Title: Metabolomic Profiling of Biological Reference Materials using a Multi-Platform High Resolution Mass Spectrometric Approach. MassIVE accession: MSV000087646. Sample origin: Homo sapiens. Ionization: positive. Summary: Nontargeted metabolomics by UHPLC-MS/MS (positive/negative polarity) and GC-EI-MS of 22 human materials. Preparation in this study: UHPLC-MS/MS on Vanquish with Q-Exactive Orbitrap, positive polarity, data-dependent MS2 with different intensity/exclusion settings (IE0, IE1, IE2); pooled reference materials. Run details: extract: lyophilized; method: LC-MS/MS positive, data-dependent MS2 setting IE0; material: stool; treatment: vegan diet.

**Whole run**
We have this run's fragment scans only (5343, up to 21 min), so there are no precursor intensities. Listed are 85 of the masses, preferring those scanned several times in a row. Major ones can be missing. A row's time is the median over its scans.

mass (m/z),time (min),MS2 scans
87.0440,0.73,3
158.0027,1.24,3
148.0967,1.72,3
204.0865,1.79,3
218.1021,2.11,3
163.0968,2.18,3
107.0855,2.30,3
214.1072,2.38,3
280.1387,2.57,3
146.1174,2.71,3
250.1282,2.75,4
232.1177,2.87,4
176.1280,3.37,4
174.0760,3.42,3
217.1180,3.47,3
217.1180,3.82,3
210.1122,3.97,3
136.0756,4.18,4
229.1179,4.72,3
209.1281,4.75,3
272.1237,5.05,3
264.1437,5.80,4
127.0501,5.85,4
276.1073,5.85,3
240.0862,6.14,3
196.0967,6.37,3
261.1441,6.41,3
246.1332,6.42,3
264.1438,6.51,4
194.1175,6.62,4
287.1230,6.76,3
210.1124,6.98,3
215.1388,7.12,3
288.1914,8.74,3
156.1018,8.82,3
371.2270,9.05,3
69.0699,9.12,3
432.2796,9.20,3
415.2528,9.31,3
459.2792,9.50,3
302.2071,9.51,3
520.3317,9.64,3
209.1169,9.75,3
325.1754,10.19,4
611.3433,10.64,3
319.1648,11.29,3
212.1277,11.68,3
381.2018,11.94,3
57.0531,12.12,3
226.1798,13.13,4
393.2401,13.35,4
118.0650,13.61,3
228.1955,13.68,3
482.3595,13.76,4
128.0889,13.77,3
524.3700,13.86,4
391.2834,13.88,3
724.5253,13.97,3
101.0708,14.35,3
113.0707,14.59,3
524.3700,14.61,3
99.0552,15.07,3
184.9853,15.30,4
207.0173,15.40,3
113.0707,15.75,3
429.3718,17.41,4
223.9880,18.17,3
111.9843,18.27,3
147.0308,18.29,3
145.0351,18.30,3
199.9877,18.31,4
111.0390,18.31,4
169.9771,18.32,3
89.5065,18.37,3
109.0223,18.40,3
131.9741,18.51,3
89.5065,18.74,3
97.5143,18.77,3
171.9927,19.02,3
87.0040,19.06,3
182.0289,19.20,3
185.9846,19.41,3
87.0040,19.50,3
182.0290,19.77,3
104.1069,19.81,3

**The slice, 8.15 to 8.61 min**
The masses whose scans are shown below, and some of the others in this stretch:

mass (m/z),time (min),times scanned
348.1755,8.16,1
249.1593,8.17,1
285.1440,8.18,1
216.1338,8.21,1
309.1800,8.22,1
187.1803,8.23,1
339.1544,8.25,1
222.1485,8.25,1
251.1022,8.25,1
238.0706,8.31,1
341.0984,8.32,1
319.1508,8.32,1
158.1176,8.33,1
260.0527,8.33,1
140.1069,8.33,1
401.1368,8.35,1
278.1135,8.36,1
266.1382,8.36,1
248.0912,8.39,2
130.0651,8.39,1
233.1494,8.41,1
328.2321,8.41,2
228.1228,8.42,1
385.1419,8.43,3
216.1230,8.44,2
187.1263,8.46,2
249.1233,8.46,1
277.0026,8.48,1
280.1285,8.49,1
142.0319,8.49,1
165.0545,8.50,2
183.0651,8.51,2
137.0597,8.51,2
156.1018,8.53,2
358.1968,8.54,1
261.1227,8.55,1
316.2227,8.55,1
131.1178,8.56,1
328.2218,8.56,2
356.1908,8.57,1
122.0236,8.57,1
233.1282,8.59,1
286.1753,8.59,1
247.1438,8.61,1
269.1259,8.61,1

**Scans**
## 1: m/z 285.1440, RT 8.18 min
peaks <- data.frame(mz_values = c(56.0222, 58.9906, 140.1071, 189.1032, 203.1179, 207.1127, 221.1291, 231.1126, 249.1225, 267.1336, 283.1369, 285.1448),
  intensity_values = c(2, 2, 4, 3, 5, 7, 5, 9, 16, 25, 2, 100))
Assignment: Likely formula C13H20N2O5 ([M+H]+, ion C13H21N2O5+).
Peak assignments: 285.1448 C13H21N2O5+ (precursor); 267.1336 C13H19N2O4+ loss of H2O; 249.1225 C13H17N2O3+ loss of 2 H2O; 231.1126 C13H15N2O2+ loss of 3 H2O; 221.1291 C12H17N2O2+ loss of CH2O2 + H2O; 207.1127 C11H15N2O2+ loss of C2H6O3; 203.1179 C12H15N2O+; 140.1071 C8H14NO+

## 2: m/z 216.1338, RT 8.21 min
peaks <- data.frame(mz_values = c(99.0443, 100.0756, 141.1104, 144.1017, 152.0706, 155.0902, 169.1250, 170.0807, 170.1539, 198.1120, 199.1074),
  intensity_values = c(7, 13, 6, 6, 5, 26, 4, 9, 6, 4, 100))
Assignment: Ion C9H18N3O3+; neutral C9H17N3O3, RDBE 3; structure open.
Peak assignments: 199.1074 C9H15N2O3+ loss of NH3; 170.0807 C8H12NO3+ loss of CH6N2; 152.0706 C8H10NO2+; 144.1017 C7H14NO2+ loss of C2H4N2O; 100.0756 C5H10NO+; 99.0443 C5H7O2+

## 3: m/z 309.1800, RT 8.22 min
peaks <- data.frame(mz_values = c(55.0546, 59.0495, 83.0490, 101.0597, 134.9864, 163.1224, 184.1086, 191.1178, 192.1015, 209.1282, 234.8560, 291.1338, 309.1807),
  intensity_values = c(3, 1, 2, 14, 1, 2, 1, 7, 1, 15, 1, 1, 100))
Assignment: The ion is C16H25N2O4+.
Peak assignments: 309.1807 C16H25N2O4+ (precursor); 209.1282 C11H17N2O2+; 192.1015 C11H14NO2+; 191.1178 C11H15N2O+; 163.1224 C10H15N2+; 101.0597 C5H9O2+; 83.0490 C5H7O+; 59.0495 C3H7O+; 55.0546 C4H7+

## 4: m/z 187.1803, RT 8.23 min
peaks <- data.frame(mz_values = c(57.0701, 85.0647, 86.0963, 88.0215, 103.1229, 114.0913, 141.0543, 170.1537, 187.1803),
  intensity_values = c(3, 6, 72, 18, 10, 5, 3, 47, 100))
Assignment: Likely formula C10H22N2O ([M+H]+, ion C10H23N2O+).
Peak assignments: 187.1803 C10H23N2O+ (precursor); 170.1537 C10H20NO+ loss of NH3; 114.0913 C6H12NO+ loss of C4H11N; 103.1229 C5H15N2+ loss of C5H8O; 86.0963 C5H12N+; 85.0647 C5H9O+; 57.0701 C4H9+
Structure candidates for C10H22N2O [M+H]+, most likely first: C5:0 Cadaverine, CCCCC(=O)NCCCCCN (in silico) 6%; N-(5-aminopentyl)-3-methylbutanamide, CC(C)CC(=O)NCCCCCN (in silico) 5%; not listed 89%

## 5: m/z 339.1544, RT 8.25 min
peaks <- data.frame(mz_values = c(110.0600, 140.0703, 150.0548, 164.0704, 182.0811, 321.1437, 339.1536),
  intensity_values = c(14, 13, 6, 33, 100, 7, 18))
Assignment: The ion is C16H23N2O6+.
Peak assignments: 339.1536 C16H23N2O6+ (precursor); 321.1437 C16H21N2O5+ loss of H2O; 182.0811 C9H12NO3+; 164.0704 C9H10NO2+; 150.0548 C8H8NO2+; 140.0703 C7H10NO2+; 110.0600 C6H8NO+

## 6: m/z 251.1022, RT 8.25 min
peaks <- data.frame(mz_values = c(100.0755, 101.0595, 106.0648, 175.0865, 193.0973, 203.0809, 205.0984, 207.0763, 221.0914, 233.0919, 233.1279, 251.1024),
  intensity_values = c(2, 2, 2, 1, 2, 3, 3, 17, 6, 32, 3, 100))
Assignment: The ion is C12H15N2O4+.
Peak assignments: 251.1024 C12H15N2O4+ (precursor); 233.0919 C12H13N2O3+ loss of H2O; 221.0914 C11H13N2O3+ loss of CH2O; 207.0763 C10H11N2O3+ loss of C2H4O; 203.0809 C11H11N2O2+ loss of CH4O2; 193.0973 C10H13N2O2+ loss of C2H2O2; 175.0865 C10H11N2O+ loss of C2H4O3; 106.0648 C7H8N+; 101.0595 C5H9O2+; 100.0755 C5H10NO+

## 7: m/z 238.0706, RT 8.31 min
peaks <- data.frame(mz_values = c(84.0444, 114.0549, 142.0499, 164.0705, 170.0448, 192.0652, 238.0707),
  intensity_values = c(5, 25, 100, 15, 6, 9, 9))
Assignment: [M+H]+ of C11H11NO5; best candidate, uncertain: O=C(CN1C(=O)CCC1C(=O)O)c1ccco1. Likely class: Carboxylic acids and derivatives.
Peak assignments: 238.0707 C11H12NO5+ (precursor); 192.0652 C10H10NO3+ loss of CH2O2; 170.0448 C7H8NO4+ loss of C4H4O; 164.0705 C9H10NO2+ loss of C2H2O3; 142.0499 C6H8NO3+ loss of C5H4O2; 114.0549 C5H8NO2+; 84.0444 C4H6NO+
Structure candidates for C11H11NO5 [M+H]+, most likely first: O=C(CN1C(=O)CCC1C(=O)O)c1ccco1 51%; not listed 49%

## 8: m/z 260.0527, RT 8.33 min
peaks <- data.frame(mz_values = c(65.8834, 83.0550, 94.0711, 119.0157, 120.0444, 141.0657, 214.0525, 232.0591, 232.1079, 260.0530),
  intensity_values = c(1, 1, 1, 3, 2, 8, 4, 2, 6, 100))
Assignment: Elutes with scan 7, and the two masses fit one molecule, C11H11NO5, as [M+H]+ there and [M+Na]+ here. That would make the ion C11H11NNaO5+.

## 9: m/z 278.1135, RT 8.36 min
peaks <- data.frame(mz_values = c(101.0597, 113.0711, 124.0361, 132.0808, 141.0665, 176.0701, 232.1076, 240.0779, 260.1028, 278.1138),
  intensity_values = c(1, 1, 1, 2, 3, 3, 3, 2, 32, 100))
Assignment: Likely formula C13H15N3O4 ([M+H]+, ion C13H16N3O4+).
Peak assignments: 278.1138 C13H16N3O4+ (precursor); 260.1028 C13H14N3O3+ loss of H2O; 232.1076 C12H14N3O2+ loss of CH2O2; 176.0701 C10H10NO2+; 141.0665 C6H9N2O2+; 132.0808 C9H10N+; 113.0711 C5H9N2O+; 101.0597 C5H9O2+

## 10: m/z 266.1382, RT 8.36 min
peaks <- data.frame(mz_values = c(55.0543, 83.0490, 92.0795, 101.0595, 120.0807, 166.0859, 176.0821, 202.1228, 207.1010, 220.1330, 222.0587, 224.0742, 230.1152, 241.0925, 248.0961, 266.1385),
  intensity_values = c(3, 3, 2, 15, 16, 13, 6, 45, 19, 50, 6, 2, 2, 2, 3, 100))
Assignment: The ion is C14H20NO4+.
Peak assignments: 266.1385 C14H20NO4+ (precursor); 220.1330 C13H18NO2+ loss of CH2O2; 207.1010 C12H15O3+ loss of C2H5NO; 202.1228 C13H16NO+ loss of CH2O2 + H2O; 166.0859 C9H12NO2+; 120.0807 C8H10N+; 101.0595 C5H9O2+; 83.0490 C5H7O+; 55.0543 C4H7+

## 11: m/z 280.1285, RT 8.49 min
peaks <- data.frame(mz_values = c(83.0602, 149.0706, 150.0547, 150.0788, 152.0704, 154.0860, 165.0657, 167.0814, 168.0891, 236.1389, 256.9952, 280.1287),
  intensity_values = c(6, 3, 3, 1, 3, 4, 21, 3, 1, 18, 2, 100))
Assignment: [M+H]+ of C13H17N3O4; a weak lead is Gly-Gly-Phe, NCC(=O)NCC(=O)NC(Cc1ccccc1)C(=O)O or something close to it. This scan alone may not settle the call.
Peak assignments: 280.1287 C13H18N3O4+ (precursor); 236.1389 C12H18N3O2+ loss of CO2; 167.0814 C8H11N2O2+; 165.0657 C8H9N2O2+; 154.0860 C8H12NO2+; 152.0704 C8H10NO2+; 150.0547 C8H8NO2+; 149.0706 C8H9N2O+; 83.0602 C4H7N2+

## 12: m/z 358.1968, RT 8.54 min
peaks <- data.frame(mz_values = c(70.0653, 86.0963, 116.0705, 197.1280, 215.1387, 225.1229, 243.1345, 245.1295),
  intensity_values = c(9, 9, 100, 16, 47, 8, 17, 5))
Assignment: [M+H]+ of C16H27N3O6; a weak lead is Glu-Ile-Pro, CCC(C)C(NC(=O)C(N)CCC(=O)O)C(=O)N1CCCC1C(=O)O or something close to it.
Peak assignments: 243.1345 C11H19N2O4+; 225.1229 C11H17N2O3+; 215.1387 C10H19N2O3+; 197.1280 C10H17N2O2+; 116.0705 C5H10NO2+; 86.0963 C5H12N+; 70.0653 C4H8N+
Structure candidates for C16H27N3O6 [M+H]+, most likely first: Glu-Ile-Pro, CCC(C)C(NC(=O)C(N)CCC(=O)O)C(=O)N1CCCC1C(=O)O 24%; Glu-Leu-Pro, CC(C)CC(NC(=O)C(N)CCC(=O)O)C(=O)N1CCCC1C(=O)O 11%; not listed 65%

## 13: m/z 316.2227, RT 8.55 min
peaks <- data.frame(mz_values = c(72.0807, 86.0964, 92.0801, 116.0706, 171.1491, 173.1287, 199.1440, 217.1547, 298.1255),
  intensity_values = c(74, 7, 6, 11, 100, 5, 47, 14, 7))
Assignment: Likely CC(C)C(N)C(=O)NC(C(=O)NC(C(=O)O)C(C)C)C(C)C or a close isomer (C15H29N3O4, [M+H]+). Likely class: Polypeptides.
Peak assignments: 217.1547 C10H21N2O3+ loss of C5H9NO; 199.1440 C10H19N2O2+; 173.1287 C8H17N2O2+; 171.1491 C9H19N2O+; 116.0706 C5H10NO2+; 86.0964 C5H12N+; 72.0807 C4H10N+

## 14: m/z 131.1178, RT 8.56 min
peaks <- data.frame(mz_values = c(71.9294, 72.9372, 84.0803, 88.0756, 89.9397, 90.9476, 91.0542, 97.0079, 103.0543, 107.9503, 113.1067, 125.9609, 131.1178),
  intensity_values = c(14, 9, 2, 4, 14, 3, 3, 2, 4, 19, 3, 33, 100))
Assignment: The ion is C6H15N2O+.

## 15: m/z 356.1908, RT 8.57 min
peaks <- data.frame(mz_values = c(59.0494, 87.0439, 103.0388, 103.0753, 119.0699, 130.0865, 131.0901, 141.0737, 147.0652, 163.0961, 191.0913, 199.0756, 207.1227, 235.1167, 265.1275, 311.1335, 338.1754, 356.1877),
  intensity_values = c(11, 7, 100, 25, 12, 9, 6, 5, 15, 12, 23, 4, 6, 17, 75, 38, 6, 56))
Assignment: Tentative formulas, best first: C14H30NO9+ 0.88. Assuming C14H30NO9+: fragment formulas: 311.1335 C12H23O9+, 265.1275 C11H21O7+, 235.1167 C10H19O6+, 207.1227 C9H19O5+, 191.0913 C8H15O5+, 163.0961 C7H15O4+, 147.0652 C6H11O4+, 119.0699 C5H11O3+, 103.0753 C5H11O2+, 103.0388 C4H7O3+, 87.0439 C4H7O2+, 59.0494 C3H7O+. Losses from the precursor: C2H7N to 311.1335, C3H9NO2 to 265.1275.

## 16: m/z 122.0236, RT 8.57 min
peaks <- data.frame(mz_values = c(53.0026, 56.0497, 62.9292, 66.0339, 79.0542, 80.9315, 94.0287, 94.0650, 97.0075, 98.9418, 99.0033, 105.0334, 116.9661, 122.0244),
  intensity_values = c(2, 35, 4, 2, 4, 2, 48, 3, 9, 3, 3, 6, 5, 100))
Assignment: The ion is C6H4NO2+.

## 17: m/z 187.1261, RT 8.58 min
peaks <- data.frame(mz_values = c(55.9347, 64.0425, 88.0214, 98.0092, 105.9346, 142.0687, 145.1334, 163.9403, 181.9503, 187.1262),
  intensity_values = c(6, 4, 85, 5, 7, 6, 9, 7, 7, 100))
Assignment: [M+H]+ of C9H18N2S; best candidate, uncertain: 3-cyclohexyl-1,1-dimethylthiourea, CN(C)C(=S)NC1CCCCC1. This scan alone may not settle the call.
Peak assignments: 187.1262 C9H19N2S+ (precursor); 142.0687 C7H12NS+ loss of C2H7N; 88.0214 C3H6NS+ loss of C6H13N
Structure candidates for C9H18N2S [M+H]+, most likely first: 3-cyclohexyl-1,1-dimethylthiourea, CN(C)C(=S)NC1CCCCC1 53%; not listed 47%

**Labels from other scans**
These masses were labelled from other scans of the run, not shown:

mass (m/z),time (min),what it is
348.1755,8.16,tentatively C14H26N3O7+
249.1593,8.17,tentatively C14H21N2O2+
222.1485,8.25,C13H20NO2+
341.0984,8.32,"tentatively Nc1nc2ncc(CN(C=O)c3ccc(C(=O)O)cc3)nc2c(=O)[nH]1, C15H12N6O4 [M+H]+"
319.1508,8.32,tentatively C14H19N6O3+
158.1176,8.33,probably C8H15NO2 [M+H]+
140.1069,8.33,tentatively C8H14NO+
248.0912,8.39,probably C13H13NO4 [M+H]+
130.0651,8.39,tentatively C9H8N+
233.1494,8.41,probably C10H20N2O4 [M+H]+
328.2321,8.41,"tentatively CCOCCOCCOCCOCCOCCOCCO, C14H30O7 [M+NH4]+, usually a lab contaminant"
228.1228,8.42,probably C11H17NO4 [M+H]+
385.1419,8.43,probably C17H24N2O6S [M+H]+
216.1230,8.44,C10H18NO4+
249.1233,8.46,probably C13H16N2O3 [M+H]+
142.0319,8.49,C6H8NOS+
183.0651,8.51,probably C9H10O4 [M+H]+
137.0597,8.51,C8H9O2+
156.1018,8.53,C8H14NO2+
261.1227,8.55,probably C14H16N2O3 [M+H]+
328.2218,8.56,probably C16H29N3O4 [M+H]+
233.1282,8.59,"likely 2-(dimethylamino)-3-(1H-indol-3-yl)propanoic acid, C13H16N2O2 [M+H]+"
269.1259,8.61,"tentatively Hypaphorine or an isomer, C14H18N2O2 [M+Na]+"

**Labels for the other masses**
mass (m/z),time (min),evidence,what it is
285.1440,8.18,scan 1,probably C13H20N2O5 [M+H]+
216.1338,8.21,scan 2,C9H18N3O3+
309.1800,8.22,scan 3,C16H25N2O4+
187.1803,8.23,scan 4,probably C10H22N2O [M+H]+
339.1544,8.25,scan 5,C16H23N2O6+
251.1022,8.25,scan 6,C12H15N2O4+
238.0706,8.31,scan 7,"tentatively O=C(CN1C(=O)CCC1C(=O)O)c1ccco1, C11H11NO5 [M+H]+"
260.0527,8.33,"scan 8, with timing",probably [M+Na]+ of the molecule that gives 238.0706 (tentatively O=C(CN1C(=O)CCC1C(=O)O)c1ccco1)
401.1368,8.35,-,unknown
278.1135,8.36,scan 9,probably C13H15N3O4 [M+H]+
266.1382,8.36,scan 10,C14H20NO4+
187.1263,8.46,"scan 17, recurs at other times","tentatively 3-cyclohexyl-1,1-dimethylthiourea, C9H18N2S [M+H]+ (perhaps background, or a peak's tail)"
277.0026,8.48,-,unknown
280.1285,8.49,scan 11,"tentatively Gly-Gly-Phe or an isomer, C13H17N3O4 [M+H]+"
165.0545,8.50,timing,probably [M+H-H2O]+ of the molecule that gives 183.0651 (C9H10O4)
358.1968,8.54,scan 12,"tentatively Glu-Ile-Pro or an isomer, C16H27N3O6 [M+H]+"
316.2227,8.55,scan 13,"likely CC(C)C(N)C(=O)NC(C(=O)NC(C(=O)O)C(C)C)C(C)C or an isomer, C15H29N3O4 [M+H]+"
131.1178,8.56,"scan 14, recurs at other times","probably C6H15N2O+ (perhaps background, or a peak's tail)"
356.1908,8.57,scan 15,unknown
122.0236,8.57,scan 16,probably C6H4NO2+
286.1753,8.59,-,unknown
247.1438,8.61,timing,probably [M+H]+ of the molecule that gives 269.1259 (tentatively Hypaphorine or an isomer)

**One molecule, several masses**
- At 8.31 min, 2 masses probably come from one molecule, tentatively O=C(CN1C(=O)CCC1C(=O)O)c1ccco1 (C11H11NO5): 238.0706 [M+H]+ and 260.0527 [M+Na]+.
- At 8.51 min, 2 masses probably come from one molecule, C9H10O4: 183.0651 [M+H]+ and 165.0545 [M+H-H2O]+.
- At 8.61 min, 2 masses probably come from one molecule, tentatively Hypaphorine or an isomer (C14H18N2O2): 269.1259 [M+Na]+ and 247.1438 [M+H]+.